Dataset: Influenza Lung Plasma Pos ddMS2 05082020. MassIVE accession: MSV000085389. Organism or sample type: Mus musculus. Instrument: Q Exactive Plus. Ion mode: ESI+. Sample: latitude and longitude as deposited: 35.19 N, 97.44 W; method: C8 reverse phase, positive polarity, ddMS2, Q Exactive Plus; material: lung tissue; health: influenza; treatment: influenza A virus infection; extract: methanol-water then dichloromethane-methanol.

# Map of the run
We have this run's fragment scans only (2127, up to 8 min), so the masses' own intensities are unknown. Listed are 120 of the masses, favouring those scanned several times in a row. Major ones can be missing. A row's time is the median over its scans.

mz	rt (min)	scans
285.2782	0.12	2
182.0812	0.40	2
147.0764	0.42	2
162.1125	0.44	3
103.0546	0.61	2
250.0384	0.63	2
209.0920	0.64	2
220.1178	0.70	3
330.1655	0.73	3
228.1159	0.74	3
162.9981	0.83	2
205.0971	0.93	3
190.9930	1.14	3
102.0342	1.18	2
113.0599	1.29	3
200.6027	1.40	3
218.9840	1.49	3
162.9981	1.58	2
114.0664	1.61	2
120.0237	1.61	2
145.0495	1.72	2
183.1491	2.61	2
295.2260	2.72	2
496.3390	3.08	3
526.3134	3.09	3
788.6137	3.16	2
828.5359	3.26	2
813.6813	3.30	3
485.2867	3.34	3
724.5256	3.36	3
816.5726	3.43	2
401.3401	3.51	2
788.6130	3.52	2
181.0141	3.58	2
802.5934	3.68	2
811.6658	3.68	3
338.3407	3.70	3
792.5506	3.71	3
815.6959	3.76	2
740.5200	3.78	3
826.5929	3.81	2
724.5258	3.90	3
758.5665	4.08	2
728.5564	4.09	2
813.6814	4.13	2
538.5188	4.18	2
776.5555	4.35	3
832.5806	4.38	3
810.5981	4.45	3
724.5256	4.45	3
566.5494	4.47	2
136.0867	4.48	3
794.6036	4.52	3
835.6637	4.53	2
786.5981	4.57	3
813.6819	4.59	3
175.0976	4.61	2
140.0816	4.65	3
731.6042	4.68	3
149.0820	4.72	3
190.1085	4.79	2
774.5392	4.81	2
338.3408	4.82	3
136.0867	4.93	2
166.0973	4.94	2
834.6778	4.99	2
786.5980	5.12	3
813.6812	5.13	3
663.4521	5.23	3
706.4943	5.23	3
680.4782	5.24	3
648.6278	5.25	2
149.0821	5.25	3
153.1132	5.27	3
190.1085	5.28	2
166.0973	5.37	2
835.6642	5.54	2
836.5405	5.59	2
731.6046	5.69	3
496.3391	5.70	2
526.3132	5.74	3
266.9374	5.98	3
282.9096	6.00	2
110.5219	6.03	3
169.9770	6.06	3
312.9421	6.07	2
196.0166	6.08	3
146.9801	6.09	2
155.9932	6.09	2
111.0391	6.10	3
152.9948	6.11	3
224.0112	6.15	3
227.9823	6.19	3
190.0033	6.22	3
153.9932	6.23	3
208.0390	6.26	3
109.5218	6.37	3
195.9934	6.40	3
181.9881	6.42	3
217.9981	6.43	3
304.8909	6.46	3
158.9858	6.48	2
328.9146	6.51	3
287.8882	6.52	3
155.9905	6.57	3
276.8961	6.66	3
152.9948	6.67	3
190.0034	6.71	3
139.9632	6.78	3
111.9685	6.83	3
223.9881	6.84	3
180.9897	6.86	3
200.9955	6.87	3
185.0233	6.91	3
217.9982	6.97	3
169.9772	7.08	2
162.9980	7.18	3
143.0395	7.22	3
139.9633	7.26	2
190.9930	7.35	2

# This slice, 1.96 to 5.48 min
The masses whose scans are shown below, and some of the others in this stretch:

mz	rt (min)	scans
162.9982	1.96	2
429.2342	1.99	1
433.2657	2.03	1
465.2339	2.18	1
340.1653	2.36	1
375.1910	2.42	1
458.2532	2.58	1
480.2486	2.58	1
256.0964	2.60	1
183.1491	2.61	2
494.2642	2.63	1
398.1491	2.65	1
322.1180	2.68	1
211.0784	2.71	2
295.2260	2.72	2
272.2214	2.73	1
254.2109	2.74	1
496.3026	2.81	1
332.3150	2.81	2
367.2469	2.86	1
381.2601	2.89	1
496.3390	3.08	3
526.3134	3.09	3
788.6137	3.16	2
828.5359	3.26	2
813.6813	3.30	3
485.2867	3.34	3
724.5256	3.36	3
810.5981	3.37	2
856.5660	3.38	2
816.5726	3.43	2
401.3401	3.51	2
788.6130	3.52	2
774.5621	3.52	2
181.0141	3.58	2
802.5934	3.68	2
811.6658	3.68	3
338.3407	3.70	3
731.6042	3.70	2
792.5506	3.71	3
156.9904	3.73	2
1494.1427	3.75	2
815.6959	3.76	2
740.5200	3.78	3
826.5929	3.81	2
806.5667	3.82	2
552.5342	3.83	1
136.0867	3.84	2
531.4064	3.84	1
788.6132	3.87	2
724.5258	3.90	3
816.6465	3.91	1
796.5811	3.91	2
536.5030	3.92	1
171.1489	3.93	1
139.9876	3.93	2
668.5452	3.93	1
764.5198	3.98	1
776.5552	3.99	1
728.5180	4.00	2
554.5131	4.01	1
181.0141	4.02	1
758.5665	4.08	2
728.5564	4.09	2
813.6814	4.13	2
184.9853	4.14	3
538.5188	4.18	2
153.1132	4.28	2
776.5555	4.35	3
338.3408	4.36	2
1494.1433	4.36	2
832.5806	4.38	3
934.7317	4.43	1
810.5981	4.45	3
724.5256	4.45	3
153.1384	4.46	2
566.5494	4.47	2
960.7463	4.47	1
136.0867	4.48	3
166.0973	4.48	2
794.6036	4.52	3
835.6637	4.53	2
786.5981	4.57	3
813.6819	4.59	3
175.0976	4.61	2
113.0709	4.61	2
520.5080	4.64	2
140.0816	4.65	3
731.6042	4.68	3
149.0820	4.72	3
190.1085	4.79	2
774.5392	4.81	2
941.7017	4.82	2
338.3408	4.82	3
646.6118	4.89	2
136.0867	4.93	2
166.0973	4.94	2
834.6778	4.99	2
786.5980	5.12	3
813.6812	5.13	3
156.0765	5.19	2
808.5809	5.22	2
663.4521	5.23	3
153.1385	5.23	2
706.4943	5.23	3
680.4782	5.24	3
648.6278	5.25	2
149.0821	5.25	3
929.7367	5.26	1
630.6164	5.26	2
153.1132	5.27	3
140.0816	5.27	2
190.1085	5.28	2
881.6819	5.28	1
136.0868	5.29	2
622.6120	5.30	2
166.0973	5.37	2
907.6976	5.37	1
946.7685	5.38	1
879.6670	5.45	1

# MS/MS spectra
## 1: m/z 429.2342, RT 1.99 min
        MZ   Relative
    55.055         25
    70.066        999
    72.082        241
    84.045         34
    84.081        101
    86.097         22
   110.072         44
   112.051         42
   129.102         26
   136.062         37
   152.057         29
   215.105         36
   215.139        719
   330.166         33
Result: Likely formula C19H32N4O7 ([M+H]+, ion C19H33N4O7+). Likely class: Polypeptides.
Chance of each structure for C19H32N4O7 [M+H]+: CC(C)C(N)C(=O)NC(CC(=O)O)C(=O)N1CCCC1C(=O)NC(C(=O)O)C(C)C (in silico) (0.22); none of these (0.78)
Assigned peaks: 215.139 C10H19N2O3+; 112.051 C4H6N3O+; 110.072 C5H8N3+; 84.081 C5H10N+; 72.082 C4H10N+; 70.066 C4H8N+

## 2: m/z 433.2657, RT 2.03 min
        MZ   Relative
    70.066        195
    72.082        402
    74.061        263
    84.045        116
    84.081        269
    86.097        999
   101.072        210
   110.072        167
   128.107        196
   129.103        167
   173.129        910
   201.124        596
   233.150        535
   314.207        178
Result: Likely formula C19H36N4O7 ([M+H]+, ion C19H37N4O7+).
Chance of each structure for C19H36N4O7 [M+H]+: CC(C)CC(NC(=O)C(NC(=O)C(N)C(C)O)C(C)C)C(=O)NC(C(=O)O)C(C)O (in silico) (0.08); CCC(C)C(NC(=O)C(NC(=O)C(N)C(C)O)C(C)C)C(=O)NC(C(=O)O)C(C)O (in silico) (0.03); none of these (0.89)
Assigned peaks: 233.150 C10H21N2O4+; 201.124 C9H17N2O3+; 173.129 C8H17N2O2+; 129.103 C6H13N2O+; 128.107 C7H14NO+; 110.072 C5H8N3+; 101.072 C4H9N2O+; 86.097 C5H12N+; 84.081 C5H10N+; 84.045 C4H6NO+; 74.061 C3H8NO+; 72.082 C4H10N+; 70.066 C4H8N+

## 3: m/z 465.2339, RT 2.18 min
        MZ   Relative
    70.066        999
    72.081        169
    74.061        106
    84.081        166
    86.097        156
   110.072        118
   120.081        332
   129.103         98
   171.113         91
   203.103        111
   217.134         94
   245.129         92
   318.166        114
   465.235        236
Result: Likely formula C22H32N4O7 ([M+H]+, ion C22H33N4O7+). Likely class: Polypeptides.
Chance of each structure for C22H32N4O7 [M+H]+: CC(O)C(NC(=O)C(NC(=O)C1CCCN1C(=O)C(N)Cc1ccccc1)C(C)O)C(=O)O (in silico) (0.20); none of these (0.80)
Assigned peaks: 465.235 precursor; 318.166 C13H24N3O6+; 245.129 C14H17N2O2+; 217.134 C13H17N2O+; 203.103 C8H15N2O4+; 171.113 C8H15N2O2+; 129.103 C6H13N2O+; 120.081 C8H10N+; 110.072 C5H8N3+; 86.097 C5H12N+; 84.081 C5H10N+; 74.061 C3H8NO+; 72.081 C4H10N+; 70.066 C4H8N+

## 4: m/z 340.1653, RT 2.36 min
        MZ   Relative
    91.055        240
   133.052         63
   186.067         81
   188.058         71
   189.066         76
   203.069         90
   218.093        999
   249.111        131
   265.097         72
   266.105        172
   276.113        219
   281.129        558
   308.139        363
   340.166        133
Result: Tentative composition C19H22N3O3+.
Assigned peaks: 340.166 precursor; 308.139 C18H18N3O2+ (loss of CH4O); 281.129 C17H17N2O2+ (loss of C2H5NO); 276.113 C17H14N3O+; 249.111 C12H15N3O3+•; 218.093 C11H12N3O2+; 189.066 C10H9N2O2+; 186.067 C10H8N3O+; 91.055 C7H7+

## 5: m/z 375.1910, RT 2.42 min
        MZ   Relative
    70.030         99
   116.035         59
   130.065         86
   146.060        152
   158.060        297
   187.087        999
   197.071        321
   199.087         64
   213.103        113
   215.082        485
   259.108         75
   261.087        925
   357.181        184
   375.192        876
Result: Formula C20H26N2O5 ([M+H]+), rings plus double bonds: 9. No structure assigned.
Assigned peaks: 375.192 precursor; 357.181 C20H25N2O4+ (loss of H2O); 261.087 C13H13N2O4+; 259.108 C14H15N2O3+; 215.082 C12H11N2O2+; 213.103 C13H13N2O+; 199.087 C12H11N2O+; 197.071 C12H9N2O+; 187.087 C11H11N2O+; 158.060 C10H8NO+; 146.060 C9H8NO+; 130.065 C9H8N+; 116.035 C4H6NO3+; 70.030 C3H4NO+

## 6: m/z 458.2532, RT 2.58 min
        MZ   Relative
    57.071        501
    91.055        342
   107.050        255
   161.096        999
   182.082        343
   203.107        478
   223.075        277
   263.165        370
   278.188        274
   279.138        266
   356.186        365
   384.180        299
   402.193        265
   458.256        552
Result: Likely formula C26H35NO6 ([M+H]+, ion C26H36NO6+).
Assigned peaks: 458.256 precursor; 402.193 C22H28NO6+ (loss of C4H8); 356.186 C21H26NO4+; 279.138 C19H19O2+; 278.188 C17H26O3+•; 263.165 C16H23O3+; 223.075 C15H11O2+; 203.107 C13H15O2+; 182.082 C9H12NO3+; 161.096 C11H13O+; 107.050 C7H7O+; 91.055 C7H7+; 57.071 C4H9+

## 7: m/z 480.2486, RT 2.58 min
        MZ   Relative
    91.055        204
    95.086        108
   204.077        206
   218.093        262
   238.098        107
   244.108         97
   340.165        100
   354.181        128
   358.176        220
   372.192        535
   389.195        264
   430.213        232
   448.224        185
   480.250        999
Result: Tentative composition C27H34N3O5+.
Assigned peaks: 480.250 precursor; 448.224 C26H30N3O4+ (loss of CH4O); 430.213 C26H28N3O3+; 389.195 C20H27N3O5+•; 372.192 C20H26N3O4+; 358.176 C19H24N3O4+; 354.181 C20H24N3O3+; 244.108 C13H14N3O2+; 238.098 C14H12N3O+; 218.093 C11H12N3O2+; 204.077 C10H10N3O2+; 95.086 C7H11+; 91.055 C7H7+

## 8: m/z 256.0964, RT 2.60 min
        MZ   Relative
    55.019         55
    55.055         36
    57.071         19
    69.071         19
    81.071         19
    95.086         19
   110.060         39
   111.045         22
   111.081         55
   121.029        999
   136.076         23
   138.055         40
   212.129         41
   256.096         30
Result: Composition C15H14NO3+; not identified further.
Assigned peaks: 256.096 precursor; 138.055 C7H8NO2+; 121.029 C7H5O2+; 55.019 C3H3O+

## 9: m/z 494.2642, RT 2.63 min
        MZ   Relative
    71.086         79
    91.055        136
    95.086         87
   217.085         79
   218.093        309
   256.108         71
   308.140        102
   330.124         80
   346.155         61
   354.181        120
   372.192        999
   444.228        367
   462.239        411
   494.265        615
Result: Tentative composition C28H36N3O5+.
Assigned peaks: 494.265 precursor; 462.239 C27H32N3O4+ (loss of CH4O); 444.228 C27H30N3O3+; 372.192 C20H26N3O4+; 354.181 C20H24N3O3+; 308.140 C18H18N3O2+; 218.093 C11H12N3O2+; 95.086 C7H11+; 91.055 C7H7+; 71.086 C5H11+

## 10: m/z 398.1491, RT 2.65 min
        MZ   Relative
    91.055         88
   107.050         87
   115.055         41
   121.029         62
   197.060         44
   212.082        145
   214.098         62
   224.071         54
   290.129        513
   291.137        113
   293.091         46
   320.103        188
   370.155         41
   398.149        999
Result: Precursor loses C6H6 to 320.103. Ranked ion formulas (unconfirmed): C24H20N3O3+ 0.57. Under C24H20N3O3+: peaks explained: 370.155 C23H20N3O2+, 320.103 C18H14N3O3+, 290.129 C18H16N3O+, 224.071 C14H10NO2+, 214.098 C12H12N3O+, 212.082 C12H10N3O+, 197.060 C13H9O2+, 121.029 C7H5O2+, 115.055 C9H7+, 107.050 C7H7O+, 91.055 C7H7+.

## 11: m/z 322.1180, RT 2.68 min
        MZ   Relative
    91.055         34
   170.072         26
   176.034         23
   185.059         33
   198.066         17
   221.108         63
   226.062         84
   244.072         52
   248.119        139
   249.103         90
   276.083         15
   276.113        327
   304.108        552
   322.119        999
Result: Likely formula C18H15N3O3 ([M+H]+, ion C18H16N3O3+).
Chance of each structure for C18H15N3O3 [M+H]+: Brevianamide M, O=C1NC(O)c2nc3ccccc3c(=O)n2C1Cc1ccccc1 (0.07); O=C(O)c1cc(Nc2ccnc(Cc3ccccc3)n2)ccc1O (in silico) (0.03); none of these (0.90)
Assigned peaks: 322.119 precursor; 304.108 C18H14N3O2+ (loss of H2O); 276.113 C17H14N3O+ (loss of CH2O2); 249.103 C16H13N2O+ (loss of C2H3NO2); 248.119 C16H14N3+ (loss of C2H2O3); 244.072 C12H10N3O3+ (loss of C6H6); 226.062 C12H8N3O2+ (loss of C6H8O); 221.108 C15H13N2+; 176.034 C9H6NO3+; 170.072 C10H8N3+; 91.055 C7H7+

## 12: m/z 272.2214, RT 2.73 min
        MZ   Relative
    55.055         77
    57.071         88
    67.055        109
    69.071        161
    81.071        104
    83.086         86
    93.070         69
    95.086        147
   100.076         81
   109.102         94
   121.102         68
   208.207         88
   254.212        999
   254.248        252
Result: Tentatively Gly-C13:0, CCCCCCCCCCCCC(=O)NCC(=O)O or a related isomer (C15H29NO3, [M+H]+).
Assigned peaks: 254.212 C15H28NO2+ (loss of H2O); 208.207 C14H26N+ (loss of CH2O2 + H2O); 121.102 C9H13+; 109.102 C8H13+; 100.076 C5H10NO+; 95.086 C7H11+; 93.070 C7H9+; 83.086 C6H11+; 81.071 C6H9+; 69.071 C5H9+; 67.055 C5H7+; 57.071 C4H9+; 55.055 C4H7+

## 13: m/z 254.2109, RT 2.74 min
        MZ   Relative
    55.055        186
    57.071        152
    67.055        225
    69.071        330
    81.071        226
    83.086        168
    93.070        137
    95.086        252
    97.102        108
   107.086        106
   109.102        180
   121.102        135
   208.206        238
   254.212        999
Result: Appears at about the same time as scan 12, and the two masses fit one molecule, C15H29NO3, as [M+H]+ there and [M+H-H2O]+ here. That would make the ion C15H28NO2+.
Assigned peaks: 254.212 precursor; 208.206 C14H26N+ (loss of CH2O2); 121.102 C9H13+; 109.102 C8H13+; 107.086 C8H11+; 97.102 C7H13+; 95.086 C7H11+; 93.070 C7H9+; 83.086 C6H11+; 81.071 C6H9+; 69.071 C5H9+; 67.055 C5H7+; 57.071 C4H9+; 55.055 C4H7+

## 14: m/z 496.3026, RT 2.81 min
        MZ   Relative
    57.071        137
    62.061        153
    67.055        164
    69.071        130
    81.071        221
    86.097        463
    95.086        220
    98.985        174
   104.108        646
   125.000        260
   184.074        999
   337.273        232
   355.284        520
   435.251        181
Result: Composition C23H47NO8P+; not identified further. Likely class: Glycerophospholipids.
Assigned peaks: 435.251 C21H40O7P+ (loss of C2H7NO); 355.284 C21H39O4+; 184.074 C5H15NO4P+; 125.000 C2H6O4P+; 104.108 C5H14NO+; 98.985 H4O4P+; 95.086 C7H11+; 86.097 C5H12N+; 81.071 C6H9+; 69.071 C5H9+; 67.055 C5H7+; 62.061 C2H8NO+; 57.071 C4H9+

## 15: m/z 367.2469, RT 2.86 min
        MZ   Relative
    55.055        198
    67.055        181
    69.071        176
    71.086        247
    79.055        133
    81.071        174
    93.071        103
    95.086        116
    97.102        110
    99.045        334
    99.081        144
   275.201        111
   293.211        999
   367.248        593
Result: Composition C21H35O5+; not identified further.
Assigned peaks: 367.248 precursor; 293.211 C18H29O3+ (loss of C3H6O2); 275.201 C18H27O2+ (loss of C3H8O3); 99.081 C6H11O+; 99.045 C5H7O2+; 97.102 C7H13+; 95.086 C7H11+; 93.071 C7H9+; 81.071 C6H9+; 79.055 C6H7+; 71.086 C5H11+; 69.071 C5H9+; 67.055 C5H7+; 55.055 C4H7+

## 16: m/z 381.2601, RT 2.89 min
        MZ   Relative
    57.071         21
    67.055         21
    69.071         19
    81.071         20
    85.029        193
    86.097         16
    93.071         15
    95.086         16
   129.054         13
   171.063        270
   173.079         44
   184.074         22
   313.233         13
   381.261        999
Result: Likely formula C20H38O5 ([M+Na]+, ion C20H38NaO5+). Another ion of the same compound would help confirm this.
Assigned peaks: 381.261 precursor; 173.079 C6H14NaO4+; 171.063 C6H12NaO4+; 129.054 C4H10NaO3+; 95.086 C7H11+; 93.071 C7H9+; 85.029 C4H5O2+; 81.071 C6H9+; 69.071 C5H9+; 67.055 C5H7+; 57.071 C4H9+

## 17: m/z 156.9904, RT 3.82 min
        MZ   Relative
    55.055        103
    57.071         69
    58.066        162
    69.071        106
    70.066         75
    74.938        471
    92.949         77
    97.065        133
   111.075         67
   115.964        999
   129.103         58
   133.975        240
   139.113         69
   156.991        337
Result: Likely inorganic or metal-containing ion.

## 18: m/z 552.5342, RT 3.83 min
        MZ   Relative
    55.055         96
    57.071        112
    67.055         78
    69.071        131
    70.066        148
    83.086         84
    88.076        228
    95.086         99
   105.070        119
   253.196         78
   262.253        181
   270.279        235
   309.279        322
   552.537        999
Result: Tentative composition C35H70NO3+.
Assigned peaks: 552.537 precursor; 262.253 C18H32N+; 105.070 C8H9+; 95.086 C7H11+; 88.076 C4H10NO+; 83.086 C6H11+; 70.066 C4H8N+; 69.071 C5H9+; 67.055 C5H7+; 57.071 C4H9+; 55.055 C4H7+

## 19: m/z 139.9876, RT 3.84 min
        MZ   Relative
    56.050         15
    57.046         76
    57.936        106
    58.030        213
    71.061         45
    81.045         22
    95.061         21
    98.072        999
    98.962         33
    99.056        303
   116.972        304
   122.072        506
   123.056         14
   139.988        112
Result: No annotation.

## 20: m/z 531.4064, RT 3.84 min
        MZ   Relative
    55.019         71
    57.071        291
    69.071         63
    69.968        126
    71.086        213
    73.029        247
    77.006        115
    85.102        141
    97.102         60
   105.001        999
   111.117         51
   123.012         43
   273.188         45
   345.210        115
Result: Likely CCCCCCCCCCCCOC(=O)CCSCCC(=O)OCCCCCCC(O)CCCCC or a close isomer (C30H58O5S, [M+H]+). Likely class: Carboxylic acids and derivatives.
Assigned peaks: 345.210 C18H33O4S+; 123.012 C3H7O3S+; 111.117 C8H15+; 105.001 C3H5O2S+; 97.102 C7H13+; 85.102 C6H13+; 77.006 C2H5OS+; 73.029 C3H5O2+; 71.086 C5H11+; 69.071 C5H9+; 57.071 C4H9+; 55.019 C3H3O+

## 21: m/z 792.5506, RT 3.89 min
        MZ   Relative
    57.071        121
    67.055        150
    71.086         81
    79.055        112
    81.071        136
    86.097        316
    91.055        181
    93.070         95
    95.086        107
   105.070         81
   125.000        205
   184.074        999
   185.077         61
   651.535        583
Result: Tentative composition C45H79NO8P+. Likely class: Glycerophospholipids.
Assigned peaks: 184.074 C5H15NO4P+; 125.000 C2H6O4P+; 105.070 C8H9+; 95.086 C7H11+; 93.070 C7H9+; 91.055 C7H7+; 86.097 C5H12N+; 81.071 C6H9+; 79.055 C6H7+; 71.086 C5H11+; 67.055 C5H7+; 57.071 C4H9+

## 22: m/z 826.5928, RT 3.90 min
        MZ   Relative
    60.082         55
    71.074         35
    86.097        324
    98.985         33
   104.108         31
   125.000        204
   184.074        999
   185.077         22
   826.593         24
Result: Likely formula C46H84NO9P ([M+H]+, ion C46H85NO9P+). Likely class: Glycerophospholipids.
Assigned peaks: 826.593 precursor; 184.074 C5H15NO4P+; 125.000 C2H6O4P+; 86.097 C5H12N+; 60.082 C3H10N+

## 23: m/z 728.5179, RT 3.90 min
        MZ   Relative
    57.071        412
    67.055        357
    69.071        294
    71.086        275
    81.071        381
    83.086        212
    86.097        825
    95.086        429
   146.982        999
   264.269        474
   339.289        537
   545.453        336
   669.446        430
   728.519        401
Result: Tentative composition C38H76NNaO8P+.
Assigned peaks: 728.519 precursor; 264.269 C18H34N+; 146.982 C2H5NaO4P+; 95.086 C7H11+; 86.097 C5H12N+; 83.086 C6H11+; 81.071 C6H9+; 71.086 C5H11+; 69.071 C5H9+; 67.055 C5H7+; 57.071 C4H9+

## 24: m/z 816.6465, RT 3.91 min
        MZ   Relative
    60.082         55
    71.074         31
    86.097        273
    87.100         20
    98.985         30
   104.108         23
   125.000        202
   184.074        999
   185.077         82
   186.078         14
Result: Lipid: PC 38:1 (C46H90NO8P, [M+H]+).
Assigned peaks: 184.074 C5H15NO4P+; 125.000 C2H6O4P+; 86.097 C5H12N+; 60.082 C3H10N+

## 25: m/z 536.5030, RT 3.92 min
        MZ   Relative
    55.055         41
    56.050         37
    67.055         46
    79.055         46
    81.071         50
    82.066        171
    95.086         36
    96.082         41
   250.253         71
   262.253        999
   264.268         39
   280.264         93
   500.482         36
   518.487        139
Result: Tentatively the lipid Cer 34:2;O2 (C34H65NO3, [M+H]+).
Assigned peaks: 280.264 C18H34NO+; 262.253 C18H32N+; 250.253 C17H32N+; 96.082 C6H10N+; 82.066 C5H8N+; 81.071 C6H9+; 79.055 C6H7+; 67.055 C5H7+; 55.055 C4H7+

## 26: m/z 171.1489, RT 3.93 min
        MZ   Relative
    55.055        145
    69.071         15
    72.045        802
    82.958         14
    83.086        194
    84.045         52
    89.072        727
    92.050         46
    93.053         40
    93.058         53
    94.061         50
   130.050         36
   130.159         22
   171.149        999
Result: Likely formula C9H18N2O ([M+H]+, ion C9H19N2O+).
Chance of each structure for C9H18N2O [M+H]+: 3-Cyclohexyl-1,1-dimethylurea, CN(C)C(=O)NC1CCCCC1 (0.27); none of these (0.73)
Assigned peaks: 171.149 precursor; 92.050 C6H6N+; 89.072 C3H9N2O+ (loss of C6H10); 84.045 C4H6NO+ (loss of C5H13N); 83.086 C6H11+ (loss of C3H8N2O); 72.045 C3H6NO+ (loss of C6H13N); 55.055 C4H7+

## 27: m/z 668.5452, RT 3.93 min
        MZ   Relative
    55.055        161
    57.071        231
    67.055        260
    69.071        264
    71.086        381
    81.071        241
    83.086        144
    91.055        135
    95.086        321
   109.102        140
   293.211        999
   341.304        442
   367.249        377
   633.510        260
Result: Composition C39H74NO7+; not identified further.
Assigned peaks: 633.510 C39H69O6+ (loss of H2O + NH3); 367.249 C21H35O5+; 109.102 C8H13+; 95.086 C7H11+; 91.055 C7H7+; 83.086 C6H11+; 81.071 C6H9+; 71.086 C5H11+; 69.071 C5H9+; 67.055 C5H7+; 57.071 C4H9+; 55.055 C4H7+

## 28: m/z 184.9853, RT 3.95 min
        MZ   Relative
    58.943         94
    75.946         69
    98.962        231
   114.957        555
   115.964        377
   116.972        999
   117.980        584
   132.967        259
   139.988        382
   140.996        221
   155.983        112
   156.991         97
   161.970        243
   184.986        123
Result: Likely inorganic or metal-containing ion.

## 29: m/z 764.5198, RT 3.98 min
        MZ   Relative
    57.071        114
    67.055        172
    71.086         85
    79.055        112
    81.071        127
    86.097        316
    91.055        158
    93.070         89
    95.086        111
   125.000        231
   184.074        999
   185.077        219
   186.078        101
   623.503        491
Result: Tentative composition C43H75NO8P+. Likely class: Glycerophospholipids.
Assigned peaks: 184.074 C5H15NO4P+; 125.000 C2H6O4P+; 95.086 C7H11+; 93.070 C7H9+; 91.055 C7H7+; 86.097 C5H12N+; 81.071 C6H9+; 79.055 C6H7+; 71.086 C5H11+; 67.055 C5H7+; 57.071 C4H9+

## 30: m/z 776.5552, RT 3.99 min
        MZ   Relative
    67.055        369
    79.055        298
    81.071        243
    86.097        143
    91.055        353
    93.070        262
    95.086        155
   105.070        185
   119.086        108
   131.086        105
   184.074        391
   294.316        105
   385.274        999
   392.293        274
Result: Tentative composition C45H79NO7P+. Likely class: Glycerophospholipids.
Assigned peaks: 392.293 C20H43NO4P+; 294.316 C20H40N+; 184.074 C5H15NO4P+; 131.086 C10H11+; 119.086 C9H11+; 105.070 C8H9+; 95.086 C7H11+; 93.070 C7H9+; 91.055 C7H7+; 86.097 C5H12N+; 81.071 C6H9+; 79.055 C6H7+; 67.055 C5H7+

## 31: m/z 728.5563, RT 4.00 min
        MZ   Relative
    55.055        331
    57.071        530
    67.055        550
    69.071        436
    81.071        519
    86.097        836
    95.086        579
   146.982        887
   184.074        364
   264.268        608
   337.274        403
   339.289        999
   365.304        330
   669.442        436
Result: Composition C41H79NO7P+; not identified further. Likely class: Glycerophospholipids.
Assigned peaks: 337.274 C21H37O3+; 184.074 C5H15NO4P+; 95.086 C7H11+; 86.097 C5H12N+; 81.071 C6H9+; 69.071 C5H9+; 67.055 C5H7+; 57.071 C4H9+; 55.055 C4H7+

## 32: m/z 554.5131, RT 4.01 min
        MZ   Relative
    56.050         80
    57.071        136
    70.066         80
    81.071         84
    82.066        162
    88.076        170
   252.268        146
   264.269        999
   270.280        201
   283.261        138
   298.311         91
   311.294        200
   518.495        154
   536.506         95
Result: Likely formula C34H67NO4 ([M+H]+, ion C34H68NO4+).
Assigned peaks: 536.506 C34H66NO3+ (loss of H2O); 518.495 C34H64NO2+ (loss of 2 H2O); 298.311 C19H40NO+; 270.280 C17H36NO+; 264.269 C18H34N+; 88.076 C4H10NO+; 82.066 C5H8N+; 81.071 C6H9+; 70.066 C4H8N+; 57.071 C4H9+; 56.050 C3H6N+

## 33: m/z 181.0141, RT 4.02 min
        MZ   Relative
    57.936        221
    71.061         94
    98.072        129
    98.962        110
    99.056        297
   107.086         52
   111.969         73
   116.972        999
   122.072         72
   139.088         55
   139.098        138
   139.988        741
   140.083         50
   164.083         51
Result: Likely inorganic or metal-containing ion.

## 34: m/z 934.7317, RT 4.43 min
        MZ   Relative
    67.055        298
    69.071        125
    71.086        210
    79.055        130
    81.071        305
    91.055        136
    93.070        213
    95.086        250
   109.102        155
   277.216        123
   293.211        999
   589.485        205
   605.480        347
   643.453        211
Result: Low-mass fragments fit 109.102 C8H13+, 95.086 C7H11+, 93.070 C7H9+, 91.055 C7H7+, 81.071 C6H9+, 79.055 C6H7+, 71.086 C5H11+, 69.071 C5H9+, 67.055 C5H7+.

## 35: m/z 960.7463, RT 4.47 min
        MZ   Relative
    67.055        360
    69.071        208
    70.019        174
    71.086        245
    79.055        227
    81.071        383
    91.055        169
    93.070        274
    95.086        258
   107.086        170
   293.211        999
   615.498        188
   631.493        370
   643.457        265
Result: Low-mass fragments fit 107.086 C8H11+, 95.086 C7H11+, 93.070 C7H9+, 91.055 C7H7+, 81.071 C6H9+, 79.055 C6H7+, 71.086 C5H11+, 69.071 C5H9+, 67.055 C5H7+. Often a marker: 91.055 (benzyl or tropylium); isomers are possible.

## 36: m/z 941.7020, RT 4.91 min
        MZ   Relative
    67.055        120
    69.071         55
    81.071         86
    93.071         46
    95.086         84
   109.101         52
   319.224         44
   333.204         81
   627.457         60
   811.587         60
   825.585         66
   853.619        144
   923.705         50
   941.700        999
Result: Low-mass fragments fit 109.101 C8H13+, 95.086 C7H11+, 93.071 C7H9+, 81.071 C6H9+, 69.071 C5H9+, 67.055 C5H7+.

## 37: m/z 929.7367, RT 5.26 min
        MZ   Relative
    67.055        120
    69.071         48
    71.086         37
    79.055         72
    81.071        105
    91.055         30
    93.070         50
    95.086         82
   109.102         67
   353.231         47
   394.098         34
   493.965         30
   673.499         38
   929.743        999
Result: Low-mass fragments fit 109.102 C8H13+, 95.086 C7H11+, 93.070 C7H9+, 91.055 C7H7+, 81.071 C6H9+, 79.055 C6H7+, 71.086 C5H11+, 69.071 C5H9+, 67.055 C5H7+. Often a marker: 91.055 (benzyl or tropylium); isomers are possible.

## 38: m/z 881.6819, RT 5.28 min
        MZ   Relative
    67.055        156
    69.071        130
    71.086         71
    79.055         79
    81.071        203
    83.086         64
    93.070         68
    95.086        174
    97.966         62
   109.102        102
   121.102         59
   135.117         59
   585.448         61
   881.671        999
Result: Low-mass fragments fit 135.117 C10H15+, 121.102 C9H13+, 109.102 C8H13+, 95.086 C7H11+, 93.070 C7H9+, 83.086 C6H11+, 81.071 C6H9+, 79.055 C6H7+, 71.086 C5H11+, 69.071 C5H9+, 67.055 C5H7+.

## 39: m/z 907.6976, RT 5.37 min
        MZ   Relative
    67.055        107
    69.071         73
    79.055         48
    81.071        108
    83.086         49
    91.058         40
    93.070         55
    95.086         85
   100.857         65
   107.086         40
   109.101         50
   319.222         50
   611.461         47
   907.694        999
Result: Low-mass fragments fit 109.101 C8H13+, 107.086 C8H11+, 95.086 C7H11+, 93.070 C7H9+, 83.086 C6H11+, 81.071 C6H9+, 79.055 C6H7+, 69.071 C5H9+, 67.055 C5H7+.

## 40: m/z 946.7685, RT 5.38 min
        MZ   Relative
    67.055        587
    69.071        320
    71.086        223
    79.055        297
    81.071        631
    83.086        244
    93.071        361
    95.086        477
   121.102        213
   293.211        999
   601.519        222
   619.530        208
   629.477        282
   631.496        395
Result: Tentative composition C57H104NO9+. Another ion of the same compound would help confirm this.
Assigned peaks: 631.496 C39H67O6+; 619.530 C39H71O5+; 601.519 C39H69O4+; 293.211 C18H29O3+; 121.102 C9H13+; 95.086 C7H11+; 93.071 C7H9+; 83.086 C6H11+; 81.071 C6H9+; 79.055 C6H7+; 71.086 C5H11+; 69.071 C5H9+; 67.055 C5H7+

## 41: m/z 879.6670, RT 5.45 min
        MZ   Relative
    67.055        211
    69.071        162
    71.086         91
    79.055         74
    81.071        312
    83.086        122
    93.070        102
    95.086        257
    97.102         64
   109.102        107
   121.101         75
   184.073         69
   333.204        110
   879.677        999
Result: Low-mass fragments fit 121.101 C9H13+, 109.102 C8H13+, 97.102 C7H13+, 95.086 C7H11+, 93.070 C7H9+, 83.086 C6H11+, 81.071 C6H9+, 79.055 C6H7+, 71.086 C5H11+, 69.071 C5H9+, 67.055 C5H7+.

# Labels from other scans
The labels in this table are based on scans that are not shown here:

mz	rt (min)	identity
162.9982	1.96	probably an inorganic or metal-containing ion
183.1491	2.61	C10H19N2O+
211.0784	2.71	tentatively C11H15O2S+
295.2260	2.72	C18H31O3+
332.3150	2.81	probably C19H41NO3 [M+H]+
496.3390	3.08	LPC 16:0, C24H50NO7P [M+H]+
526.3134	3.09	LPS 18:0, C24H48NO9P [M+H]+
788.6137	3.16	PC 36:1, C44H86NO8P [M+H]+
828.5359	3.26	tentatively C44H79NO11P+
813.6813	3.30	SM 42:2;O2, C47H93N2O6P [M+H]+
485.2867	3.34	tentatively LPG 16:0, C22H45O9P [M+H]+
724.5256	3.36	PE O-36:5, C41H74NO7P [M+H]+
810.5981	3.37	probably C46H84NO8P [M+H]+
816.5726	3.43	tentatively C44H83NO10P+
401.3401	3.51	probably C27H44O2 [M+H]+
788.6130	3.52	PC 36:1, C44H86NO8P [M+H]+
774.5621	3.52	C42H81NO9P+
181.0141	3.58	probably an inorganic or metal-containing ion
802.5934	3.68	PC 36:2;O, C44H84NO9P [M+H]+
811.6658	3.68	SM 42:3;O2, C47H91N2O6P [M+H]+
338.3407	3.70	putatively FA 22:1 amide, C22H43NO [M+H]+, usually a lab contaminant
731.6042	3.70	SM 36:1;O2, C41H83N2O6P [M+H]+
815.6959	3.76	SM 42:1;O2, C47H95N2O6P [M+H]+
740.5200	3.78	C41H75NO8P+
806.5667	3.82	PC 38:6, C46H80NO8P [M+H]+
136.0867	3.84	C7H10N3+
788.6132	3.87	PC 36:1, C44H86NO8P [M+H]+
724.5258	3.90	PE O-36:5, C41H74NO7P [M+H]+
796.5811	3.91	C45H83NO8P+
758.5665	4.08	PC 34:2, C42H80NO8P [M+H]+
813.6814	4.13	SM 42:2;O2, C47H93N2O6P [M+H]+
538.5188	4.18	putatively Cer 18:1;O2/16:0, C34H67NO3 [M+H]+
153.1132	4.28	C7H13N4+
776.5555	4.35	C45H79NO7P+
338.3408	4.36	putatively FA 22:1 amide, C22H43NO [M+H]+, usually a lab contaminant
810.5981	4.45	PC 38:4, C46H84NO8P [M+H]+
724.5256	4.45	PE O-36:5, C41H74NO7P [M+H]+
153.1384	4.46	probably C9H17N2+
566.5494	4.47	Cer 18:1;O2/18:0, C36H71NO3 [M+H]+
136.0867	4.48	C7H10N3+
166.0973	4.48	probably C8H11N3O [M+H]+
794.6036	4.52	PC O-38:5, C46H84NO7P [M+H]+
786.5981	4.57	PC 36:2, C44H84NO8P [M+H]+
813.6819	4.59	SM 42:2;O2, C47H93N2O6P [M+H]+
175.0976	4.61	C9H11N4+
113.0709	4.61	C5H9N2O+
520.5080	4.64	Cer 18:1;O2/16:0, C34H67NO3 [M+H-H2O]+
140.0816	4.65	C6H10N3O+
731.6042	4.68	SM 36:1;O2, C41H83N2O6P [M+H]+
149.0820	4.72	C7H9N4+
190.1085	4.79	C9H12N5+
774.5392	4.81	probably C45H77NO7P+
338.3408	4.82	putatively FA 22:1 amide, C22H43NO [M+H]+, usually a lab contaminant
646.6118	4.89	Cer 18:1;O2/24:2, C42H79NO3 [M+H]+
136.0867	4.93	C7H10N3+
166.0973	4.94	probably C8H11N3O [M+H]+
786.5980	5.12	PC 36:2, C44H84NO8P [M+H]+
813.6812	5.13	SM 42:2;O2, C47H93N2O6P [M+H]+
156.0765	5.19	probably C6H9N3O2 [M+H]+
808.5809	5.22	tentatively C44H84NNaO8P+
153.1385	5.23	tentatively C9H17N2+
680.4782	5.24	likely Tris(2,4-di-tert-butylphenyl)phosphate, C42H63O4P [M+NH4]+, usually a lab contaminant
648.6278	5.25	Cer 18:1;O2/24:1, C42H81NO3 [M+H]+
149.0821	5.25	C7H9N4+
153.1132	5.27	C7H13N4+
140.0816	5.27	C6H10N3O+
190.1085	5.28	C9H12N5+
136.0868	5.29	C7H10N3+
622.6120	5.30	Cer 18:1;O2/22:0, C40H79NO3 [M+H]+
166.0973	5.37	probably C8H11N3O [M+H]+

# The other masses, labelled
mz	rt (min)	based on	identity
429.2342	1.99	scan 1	probably C19H32N4O7 [M+H]+
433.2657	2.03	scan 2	probably C19H36N4O7 [M+H]+
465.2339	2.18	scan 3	probably C22H32N4O7 [M+H]+
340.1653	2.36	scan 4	tentatively C19H22N3O3+
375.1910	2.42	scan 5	probably C20H26N2O5 [M+H]+
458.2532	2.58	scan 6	probably C26H35NO6 [M+H]+
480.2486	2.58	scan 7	tentatively C27H34N3O5+
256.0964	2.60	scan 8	C15H14NO3+
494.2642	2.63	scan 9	tentatively C28H36N3O5+
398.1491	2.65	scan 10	unknown
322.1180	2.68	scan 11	probably C18H15N3O3 [M+H]+
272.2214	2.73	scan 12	tentatively Gly-C13:0 or an isomer, C15H29NO3 [M+H]+
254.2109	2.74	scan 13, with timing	probably [M+H-H2O]+ of the molecule that gives 272.2214 (tentatively Gly-C13:0 or an isomer)
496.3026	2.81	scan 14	C23H47NO8P+
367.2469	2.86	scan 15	C21H35O5+
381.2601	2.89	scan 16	probably C20H38O5 [M+Na]+
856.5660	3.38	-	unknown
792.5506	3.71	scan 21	tentatively C45H79NO8P+
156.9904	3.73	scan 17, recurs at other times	probably an inorganic or metal-containing ion (perhaps background, or a peak's tail)
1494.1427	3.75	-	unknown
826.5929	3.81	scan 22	probably C46H84NO9P [M+H]+
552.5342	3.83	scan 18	tentatively C35H70NO3+
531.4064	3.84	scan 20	likely CCCCCCCCCCCCOC(=O)CCSCCC(=O)OCCCCCCC(O)CCCCC or an isomer, C30H58O5S [M+H]+, usually a lab contaminant
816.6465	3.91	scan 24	PC 38:1, C46H90NO8P [M+H]+
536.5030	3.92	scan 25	tentatively Cer 34:2;O2, C34H65NO3 [M+H]+
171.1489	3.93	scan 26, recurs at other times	probably C9H18N2O [M+H]+ (perhaps background, or a peak's tail)
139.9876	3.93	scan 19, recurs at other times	unknown (perhaps background, or a peak's tail)
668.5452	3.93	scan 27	C39H74NO7+
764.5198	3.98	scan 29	tentatively C43H75NO8P+
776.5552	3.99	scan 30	tentatively C45H79NO7P+
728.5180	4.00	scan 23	tentatively C38H76NNaO8P+
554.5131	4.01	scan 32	probably C34H67NO4 [M+H]+
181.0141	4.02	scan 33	probably an inorganic or metal-containing ion
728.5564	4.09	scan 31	C41H79NO7P+
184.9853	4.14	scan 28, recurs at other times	probably an inorganic or metal-containing ion (perhaps background, or a peak's tail)
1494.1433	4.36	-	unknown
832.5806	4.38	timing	probably [M+Na]+ of the molecule that gives 810.5981 (PC 38:4)
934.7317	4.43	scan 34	unknown
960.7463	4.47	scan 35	unknown
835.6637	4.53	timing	probably [M+Na]+ of the molecule that gives 813.6819 (SM 42:2;O2)
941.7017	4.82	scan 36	unknown
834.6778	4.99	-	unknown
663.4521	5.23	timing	probably [M+H]+ of the molecule that gives 680.4782 (likely Tris(2,4-di-tert-butylphenyl)phosphate), usually a lab contaminant
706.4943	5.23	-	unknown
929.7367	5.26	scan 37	unknown
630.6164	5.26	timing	probably [M+H-H2O]+ of the molecule that gives 648.6278 (Cer 18:1;O2/24:1)
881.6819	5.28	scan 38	unknown
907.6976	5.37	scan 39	unknown
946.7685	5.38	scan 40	tentatively C57H104NO9+
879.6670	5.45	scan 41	unknown

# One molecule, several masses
- At 2.73 min, 2 masses probably come from one molecule, tentatively Gly-C13:0 or an isomer (C15H29NO3): 272.2214 [M+H]+ and 254.2109 [M+H-H2O]+.
- At 4.45 min, 2 masses probably come from one molecule, PC 38:4 (C46H84NO8P): 810.5981 [M+H]+ and 832.5806 [M+Na]+.
- At 4.59 min, 2 masses probably come from one molecule, SM 42:2;O2 (C47H93N2O6P): 813.6819 [M+H]+ and 835.6637 [M+Na]+.
- At 5.24 min, 2 masses probably come from one molecule, likely Tris(2,4-di-tert-butylphenyl)phosphate (C42H63O4P), usually a lab contaminant: 680.4782 [M+NH4]+ and 663.4521 [M+H]+.
- At 5.25 min, 2 masses probably come from one molecule, Cer 18:1;O2/24:1 (C42H81NO3): 648.6278 [M+H]+ and 630.6164 [M+H-H2O]+.